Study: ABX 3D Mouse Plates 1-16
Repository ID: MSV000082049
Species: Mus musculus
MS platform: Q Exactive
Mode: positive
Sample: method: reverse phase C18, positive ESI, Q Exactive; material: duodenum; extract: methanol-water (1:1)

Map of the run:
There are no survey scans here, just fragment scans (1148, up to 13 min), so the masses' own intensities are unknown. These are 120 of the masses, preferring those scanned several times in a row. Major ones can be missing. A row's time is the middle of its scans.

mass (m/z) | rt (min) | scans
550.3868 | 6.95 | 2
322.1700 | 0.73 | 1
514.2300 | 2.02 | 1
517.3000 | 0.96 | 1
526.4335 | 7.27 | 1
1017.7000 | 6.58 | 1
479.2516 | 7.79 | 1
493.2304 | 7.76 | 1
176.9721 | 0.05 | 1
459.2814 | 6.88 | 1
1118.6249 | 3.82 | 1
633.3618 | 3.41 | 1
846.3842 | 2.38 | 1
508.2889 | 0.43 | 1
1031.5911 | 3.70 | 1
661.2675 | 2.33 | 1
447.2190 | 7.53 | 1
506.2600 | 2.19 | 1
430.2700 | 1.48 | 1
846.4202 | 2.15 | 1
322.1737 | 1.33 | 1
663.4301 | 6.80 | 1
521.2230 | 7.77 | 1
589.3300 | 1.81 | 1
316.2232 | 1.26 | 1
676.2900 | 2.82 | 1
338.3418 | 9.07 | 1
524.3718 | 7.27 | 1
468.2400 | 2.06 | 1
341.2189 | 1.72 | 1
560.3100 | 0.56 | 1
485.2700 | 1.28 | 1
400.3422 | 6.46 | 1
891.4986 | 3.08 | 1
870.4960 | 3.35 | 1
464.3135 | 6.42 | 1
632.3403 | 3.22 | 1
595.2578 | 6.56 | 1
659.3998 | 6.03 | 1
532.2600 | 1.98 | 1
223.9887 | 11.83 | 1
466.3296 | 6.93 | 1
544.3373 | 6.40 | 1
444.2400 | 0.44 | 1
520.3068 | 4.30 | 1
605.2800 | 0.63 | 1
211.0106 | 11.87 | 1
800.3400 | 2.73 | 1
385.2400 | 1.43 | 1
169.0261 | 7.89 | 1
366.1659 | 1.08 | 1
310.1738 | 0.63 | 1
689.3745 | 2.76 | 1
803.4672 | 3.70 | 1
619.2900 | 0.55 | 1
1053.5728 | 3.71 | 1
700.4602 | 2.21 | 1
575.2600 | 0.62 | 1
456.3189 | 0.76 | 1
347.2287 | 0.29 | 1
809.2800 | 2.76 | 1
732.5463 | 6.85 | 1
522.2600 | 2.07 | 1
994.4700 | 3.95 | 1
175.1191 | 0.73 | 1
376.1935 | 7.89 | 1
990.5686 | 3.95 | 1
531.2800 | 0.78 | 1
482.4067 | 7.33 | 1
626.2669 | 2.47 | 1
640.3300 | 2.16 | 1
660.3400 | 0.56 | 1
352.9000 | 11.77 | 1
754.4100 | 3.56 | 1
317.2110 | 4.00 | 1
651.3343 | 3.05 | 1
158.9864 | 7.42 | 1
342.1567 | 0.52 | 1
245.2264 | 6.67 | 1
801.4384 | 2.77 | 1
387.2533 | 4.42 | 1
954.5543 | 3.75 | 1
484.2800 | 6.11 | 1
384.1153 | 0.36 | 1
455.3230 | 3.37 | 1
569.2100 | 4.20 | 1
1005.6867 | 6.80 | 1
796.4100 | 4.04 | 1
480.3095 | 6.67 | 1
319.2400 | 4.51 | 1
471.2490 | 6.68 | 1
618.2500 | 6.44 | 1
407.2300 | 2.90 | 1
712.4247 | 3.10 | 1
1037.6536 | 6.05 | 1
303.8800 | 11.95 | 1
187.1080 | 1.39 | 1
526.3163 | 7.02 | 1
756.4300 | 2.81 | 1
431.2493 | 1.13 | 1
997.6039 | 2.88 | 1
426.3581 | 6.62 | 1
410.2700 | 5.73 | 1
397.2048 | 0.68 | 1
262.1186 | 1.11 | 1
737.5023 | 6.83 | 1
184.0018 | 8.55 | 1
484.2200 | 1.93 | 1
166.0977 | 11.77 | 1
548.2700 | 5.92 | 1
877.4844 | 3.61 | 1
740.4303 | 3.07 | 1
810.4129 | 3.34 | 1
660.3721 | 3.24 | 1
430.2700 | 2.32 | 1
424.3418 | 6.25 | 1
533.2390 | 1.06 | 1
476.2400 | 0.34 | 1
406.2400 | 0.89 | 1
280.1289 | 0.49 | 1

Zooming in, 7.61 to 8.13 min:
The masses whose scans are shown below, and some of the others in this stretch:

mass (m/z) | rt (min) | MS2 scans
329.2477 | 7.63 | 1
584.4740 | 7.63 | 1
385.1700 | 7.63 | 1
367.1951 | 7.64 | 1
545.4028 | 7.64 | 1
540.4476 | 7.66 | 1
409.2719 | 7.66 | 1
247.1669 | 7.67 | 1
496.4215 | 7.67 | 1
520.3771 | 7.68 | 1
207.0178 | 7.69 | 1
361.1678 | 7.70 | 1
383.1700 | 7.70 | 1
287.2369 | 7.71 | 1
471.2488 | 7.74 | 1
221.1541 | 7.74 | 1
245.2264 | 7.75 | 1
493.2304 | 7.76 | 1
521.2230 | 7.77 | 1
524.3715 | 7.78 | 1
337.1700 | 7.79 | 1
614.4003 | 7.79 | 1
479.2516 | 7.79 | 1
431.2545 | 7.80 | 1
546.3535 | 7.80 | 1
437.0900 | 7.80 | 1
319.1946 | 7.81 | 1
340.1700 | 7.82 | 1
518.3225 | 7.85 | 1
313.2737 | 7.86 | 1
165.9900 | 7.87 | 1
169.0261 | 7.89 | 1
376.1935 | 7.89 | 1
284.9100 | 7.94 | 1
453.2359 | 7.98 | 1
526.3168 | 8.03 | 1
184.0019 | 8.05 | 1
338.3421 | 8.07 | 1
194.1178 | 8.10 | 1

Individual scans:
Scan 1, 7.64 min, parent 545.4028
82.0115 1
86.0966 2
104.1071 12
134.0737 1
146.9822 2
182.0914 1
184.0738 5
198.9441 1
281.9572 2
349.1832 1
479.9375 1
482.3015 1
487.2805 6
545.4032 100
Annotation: By mass alone: 104.1071 C5H14NO+, 86.0966 C5H12N+. Often a marker: 104.1071 (choline); isomers are possible.

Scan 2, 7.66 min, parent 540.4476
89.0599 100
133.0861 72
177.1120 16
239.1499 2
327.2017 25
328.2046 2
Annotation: [M+NH4]+ of C28H58O8; a weak lead is CCCCCCCCCCCCCCOCCOCCOCCOCCOCCOCCOCCO or something close to it. (p = 0.61)

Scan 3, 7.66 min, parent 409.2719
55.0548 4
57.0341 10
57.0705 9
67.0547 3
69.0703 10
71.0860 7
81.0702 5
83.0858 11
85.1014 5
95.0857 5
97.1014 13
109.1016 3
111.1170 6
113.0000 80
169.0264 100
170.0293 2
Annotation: Peaks explained: 169.0264 C4H10O5P+, 113.0000 CH6O4P+, 97.1014 C7H13+, 83.0858 C6H11+. Likely formula C20H41O6P ([M+H]+, ion C20H42O6P+). (p = 0.90).
Candidates for C20H41O6P [M+H]+, with the chance of each: CCCCCCCCCCCCCCCC1OCC(COP(=O)(O)OC)O1 (in silico) 0.19; none of these 0.81

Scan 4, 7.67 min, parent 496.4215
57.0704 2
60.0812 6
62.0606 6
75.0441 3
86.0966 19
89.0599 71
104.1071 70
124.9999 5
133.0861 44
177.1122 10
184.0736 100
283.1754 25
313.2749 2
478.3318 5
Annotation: By mass alone: 133.0861 C6H13O3+, 104.1071 C5H14NO+, 89.0599 C4H9O2+, 86.0966 C5H12N+, 62.0606 C2H8NO+. Often a marker: 133.0861 (polyethylene glycol unit), 104.1071 (choline), 89.0599 (polyethylene glycol unit); isomers are possible.

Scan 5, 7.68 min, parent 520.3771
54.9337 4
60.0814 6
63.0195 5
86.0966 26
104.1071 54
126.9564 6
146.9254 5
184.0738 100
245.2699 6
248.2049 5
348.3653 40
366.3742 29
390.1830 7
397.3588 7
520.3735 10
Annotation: Fragments: 366.3742 C24H48NO+, 184.0738 C5H15NO4P+, 104.1071 C5H14NO+, 86.0966 C5H12N+, 60.0814 C3H10N+. Ion formula C27H55NO6P+; adduct and structure open. (p = 0.95) Likely class: Glycerophospholipids.

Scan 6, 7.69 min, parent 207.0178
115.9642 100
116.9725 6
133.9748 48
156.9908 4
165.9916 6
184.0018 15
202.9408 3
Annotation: Likely inorganic or metal-containing ion. A better scan would help confirm this. (p = 0.78)

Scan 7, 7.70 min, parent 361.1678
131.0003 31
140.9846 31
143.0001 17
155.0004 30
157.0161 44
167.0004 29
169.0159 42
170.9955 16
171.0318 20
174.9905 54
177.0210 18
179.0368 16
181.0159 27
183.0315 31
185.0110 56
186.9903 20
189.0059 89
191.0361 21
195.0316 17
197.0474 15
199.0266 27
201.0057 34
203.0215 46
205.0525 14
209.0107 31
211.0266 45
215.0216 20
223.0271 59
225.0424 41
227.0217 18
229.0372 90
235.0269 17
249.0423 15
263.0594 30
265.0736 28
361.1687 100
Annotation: Likely nickel adduct ion: NiC17H35O2S+. (p = 0.69)

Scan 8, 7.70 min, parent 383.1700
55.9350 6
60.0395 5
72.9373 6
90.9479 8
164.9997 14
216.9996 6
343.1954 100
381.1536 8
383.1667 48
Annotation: Likely iron adduct ion: FeC13H33N3O6+. A better scan would help confirm this. (p = 0.79)

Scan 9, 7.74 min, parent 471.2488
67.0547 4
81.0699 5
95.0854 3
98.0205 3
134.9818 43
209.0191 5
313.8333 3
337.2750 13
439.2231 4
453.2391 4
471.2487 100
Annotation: Peaks explained: 337.2750 C21H37O3+, 209.0191 C4H11NaO6P+, 134.9818 CH5NaO4P+, 81.0699 C6H9+. [M+Na]+ of C22H41O7P; a weak lead is CCCCCC=CCC=CCCCCCCCC(=O)OCC(O)COP(=O)(O)OC or something close to it. (p = 0.55) Likely class: Glycerophospholipids.

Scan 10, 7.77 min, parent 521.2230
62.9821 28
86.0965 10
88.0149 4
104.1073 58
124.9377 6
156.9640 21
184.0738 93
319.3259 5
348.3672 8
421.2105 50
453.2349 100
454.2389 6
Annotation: By mass alone: 104.1073 C5H14NO+, 86.0965 C5H12N+. Often a marker: 104.1073 (choline); isomers are possible.

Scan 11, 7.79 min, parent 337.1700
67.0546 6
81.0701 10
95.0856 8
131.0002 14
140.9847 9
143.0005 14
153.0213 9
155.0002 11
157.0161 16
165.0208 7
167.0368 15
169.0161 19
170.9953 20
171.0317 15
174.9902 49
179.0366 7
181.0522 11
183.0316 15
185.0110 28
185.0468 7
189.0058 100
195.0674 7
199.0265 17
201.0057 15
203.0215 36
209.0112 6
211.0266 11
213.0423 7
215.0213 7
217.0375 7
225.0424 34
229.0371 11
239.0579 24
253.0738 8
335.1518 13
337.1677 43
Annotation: Likely nickel adduct ion: NiC15H35O2S+. (p = 0.66)

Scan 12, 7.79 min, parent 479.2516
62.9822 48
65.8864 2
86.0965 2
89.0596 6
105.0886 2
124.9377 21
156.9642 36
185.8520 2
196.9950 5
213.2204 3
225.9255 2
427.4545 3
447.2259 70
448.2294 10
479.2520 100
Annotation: Precursor loses CH4O to 447.2259. By mass alone: 89.0596 C4H9O2+.

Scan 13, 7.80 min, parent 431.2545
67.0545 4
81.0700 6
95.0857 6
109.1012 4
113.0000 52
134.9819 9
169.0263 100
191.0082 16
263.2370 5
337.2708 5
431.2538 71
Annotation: Ion formula probably C20H41NaO6P+. A better scan would help confirm this. (p = 0.73)

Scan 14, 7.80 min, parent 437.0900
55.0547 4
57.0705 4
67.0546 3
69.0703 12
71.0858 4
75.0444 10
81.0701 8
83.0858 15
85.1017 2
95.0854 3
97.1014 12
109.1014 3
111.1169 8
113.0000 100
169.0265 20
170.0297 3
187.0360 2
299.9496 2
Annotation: Formula candidates: C14H22NaO14+, score 0.28. By mass alone: 97.1014 C7H13+, 83.0858 C6H11+, 81.0701 C6H9+, 75.0444 C3H7O2+, 69.0703 C5H9+.

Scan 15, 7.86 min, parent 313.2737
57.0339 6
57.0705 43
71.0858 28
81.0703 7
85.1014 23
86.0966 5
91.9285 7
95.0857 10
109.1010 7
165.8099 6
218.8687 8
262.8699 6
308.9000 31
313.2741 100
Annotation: By mass alone: 109.1010 C8H13+, 95.0857 C7H11+, 85.1014 C6H13+, 71.0858 C5H11+, 57.0705 C4H9+.

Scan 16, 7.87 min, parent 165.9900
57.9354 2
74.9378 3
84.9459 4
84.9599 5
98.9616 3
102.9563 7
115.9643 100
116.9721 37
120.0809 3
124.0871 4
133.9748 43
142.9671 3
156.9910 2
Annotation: Likely inorganic or metal-containing ion. (p = 0.80)

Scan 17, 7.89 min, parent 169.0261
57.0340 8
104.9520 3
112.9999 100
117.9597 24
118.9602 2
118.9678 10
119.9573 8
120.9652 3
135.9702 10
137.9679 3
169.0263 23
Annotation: Likely formula C4H9O5P ([M+H]+, ion C4H10O5P+). (p = 0.84). Likely class: Organic phosphoric acids and derivatives. A better scan would help confirm this.
Candidates for C4H9O5P [M+H]+, with the chance of each: methyl oxiran-2-ylmethyl hydrogen phosphate, COP(=O)(O)OCC1CO1 0.12; COP1(=O)OCC(O)CO1 0.03; none of these 0.85

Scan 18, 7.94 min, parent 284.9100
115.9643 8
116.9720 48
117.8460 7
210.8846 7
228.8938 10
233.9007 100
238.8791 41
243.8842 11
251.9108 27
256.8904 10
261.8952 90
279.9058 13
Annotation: Likely inorganic or metal-containing ion. (p = 0.80)

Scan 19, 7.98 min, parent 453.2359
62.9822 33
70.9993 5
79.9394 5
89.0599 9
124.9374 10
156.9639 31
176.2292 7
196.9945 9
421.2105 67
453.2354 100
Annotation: Precursor loses CH4O to 421.2105. By mass alone: 89.0599 C4H9O2+.

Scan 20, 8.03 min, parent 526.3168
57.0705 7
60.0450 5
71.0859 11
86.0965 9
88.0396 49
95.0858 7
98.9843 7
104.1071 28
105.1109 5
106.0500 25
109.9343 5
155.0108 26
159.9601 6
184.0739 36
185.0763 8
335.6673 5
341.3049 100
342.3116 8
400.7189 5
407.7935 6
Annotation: Fragments: 341.3049 C21H41O3+, 184.0739 C5H15NO4P+, 155.0108 C3H8O5P+, 106.0500 C3H8NO3+, 104.1071 C5H14NO+, 88.0396 C3H6NO2+. Tentatively the lipid LPS 18:0 (C24H48NO9P, [M+H]+). (p = 0.91)

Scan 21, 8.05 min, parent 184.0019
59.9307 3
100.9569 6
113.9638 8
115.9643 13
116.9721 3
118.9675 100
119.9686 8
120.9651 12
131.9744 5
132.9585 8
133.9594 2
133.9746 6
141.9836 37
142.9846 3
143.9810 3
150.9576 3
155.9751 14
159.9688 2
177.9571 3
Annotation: Likely inorganic or metal-containing ion. (p = 0.80)

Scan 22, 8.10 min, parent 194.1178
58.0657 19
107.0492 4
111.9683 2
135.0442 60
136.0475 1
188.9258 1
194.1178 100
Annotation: Fragments: 135.0442 C8H7O2+, 107.0492 C7H7O+, 58.0657 C3H8N+. [M]+ of C11H16NO2; best candidate, uncertain: (4-carboxyphenyl)methyl-trimethylazanium, C[N+](C)(C)Cc1ccc(C(=O)O)cc1. (p = 0.58).
Candidates for C11H16NO2 [M]+, with the chance of each: (4-carboxyphenyl)methyl-trimethylazanium, C[N+](C)(C)Cc1ccc(C(=O)O)cc1 0.58; (3-carboxyphenyl)methyl-trimethylazanium, C[N+](C)(C)Cc1cccc(C(=O)O)c1 0.06; none of these 0.36

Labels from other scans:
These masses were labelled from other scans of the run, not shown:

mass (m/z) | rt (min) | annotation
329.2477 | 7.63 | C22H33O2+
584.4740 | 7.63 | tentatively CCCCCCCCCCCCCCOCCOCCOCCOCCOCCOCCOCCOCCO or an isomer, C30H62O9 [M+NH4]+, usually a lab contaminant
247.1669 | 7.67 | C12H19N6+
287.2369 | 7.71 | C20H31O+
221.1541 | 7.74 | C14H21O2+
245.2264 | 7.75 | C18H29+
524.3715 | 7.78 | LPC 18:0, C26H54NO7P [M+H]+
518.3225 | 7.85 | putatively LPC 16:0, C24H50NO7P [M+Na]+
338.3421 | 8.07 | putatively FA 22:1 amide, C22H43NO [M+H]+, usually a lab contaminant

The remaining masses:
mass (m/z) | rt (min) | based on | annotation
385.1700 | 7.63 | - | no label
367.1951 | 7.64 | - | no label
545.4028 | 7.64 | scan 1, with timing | probably [M+Na]+ of the molecule that gives 540.4476 (tentatively CCCCCCCCCCCCCCOCCOCCOCCOCCOCCOCCOCCO or an isomer), usually a lab contaminant
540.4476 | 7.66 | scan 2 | tentatively CCCCCCCCCCCCCCOCCOCCOCCOCCOCCOCCOCCO or an isomer, C28H58O8 [M+NH4]+, usually a lab contaminant
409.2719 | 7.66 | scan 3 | probably C20H41O6P [M+H]+
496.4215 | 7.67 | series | likely a PEG-type polymer or detergent, one of a series with steps of C2H4O
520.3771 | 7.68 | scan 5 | C27H55NO6P+
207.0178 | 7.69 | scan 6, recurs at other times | probably an inorganic or metal-containing ion (perhaps background, or a peak's tail)
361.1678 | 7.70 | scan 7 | probably a nickel adduct ion
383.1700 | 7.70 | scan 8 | probably an iron adduct ion
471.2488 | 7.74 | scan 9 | tentatively CCCCCC=CCC=CCCCCCCCC(=O)OCC(O)COP(=O)(O)OC or an isomer, C22H41O7P [M+Na]+
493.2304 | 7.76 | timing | probably [M+2Na-H]+ of the molecule that gives 471.2488 (tentatively CCCCCC=CCC=CCCCCCCCC(=O)OCC(O)COP(=O)(O)OC or an isomer)
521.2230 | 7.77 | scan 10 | no label
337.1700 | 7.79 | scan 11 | probably a nickel adduct ion
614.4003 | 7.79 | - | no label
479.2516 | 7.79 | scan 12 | no label
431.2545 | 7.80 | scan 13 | tentatively C20H41NaO6P+
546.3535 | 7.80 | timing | probably [M+Na]+ of the molecule that gives 524.3715 (LPC 18:0)
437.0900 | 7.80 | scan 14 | no label
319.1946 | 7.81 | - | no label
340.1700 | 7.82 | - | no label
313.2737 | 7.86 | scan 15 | no label
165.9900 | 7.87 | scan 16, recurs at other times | probably an inorganic or metal-containing ion (perhaps background, or a peak's tail)
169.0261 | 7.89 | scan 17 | probably C4H9O5P [M+H]+
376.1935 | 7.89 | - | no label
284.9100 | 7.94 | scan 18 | probably an inorganic or metal-containing ion
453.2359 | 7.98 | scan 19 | no label
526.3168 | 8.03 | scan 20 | tentatively LPS 18:0, C24H48NO9P [M+H]+
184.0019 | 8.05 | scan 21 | probably an inorganic or metal-containing ion
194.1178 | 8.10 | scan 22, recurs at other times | tentatively (4-carboxyphenyl)methyl-trimethylazanium, C11H16NO2 [M]+, usually a lab contaminant (perhaps background, or a peak's tail)

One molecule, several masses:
- At 7.66 min, 2 masses probably come from one molecule, tentatively CCCCCCCCCCCCCCOCCOCCOCCOCCOCCOCCOCCO or an isomer (C28H58O8), usually a lab contaminant: 540.4476 [M+NH4]+ and 545.4028 [M+Na]+.
- At 7.74 min, 2 masses probably come from one molecule, tentatively CCCCCC=CCC=CCCCCCCCC(=O)OCC(O)COP(=O)(O)OC or an isomer (C22H41O7P): 471.2488 [M+Na]+ and 493.2304 [M+2Na-H]+.
- At 7.78 min, 2 masses probably come from one molecule, LPC 18:0 (C26H54NO7P): 524.3715 [M+H]+ and 546.3535 [M+Na]+.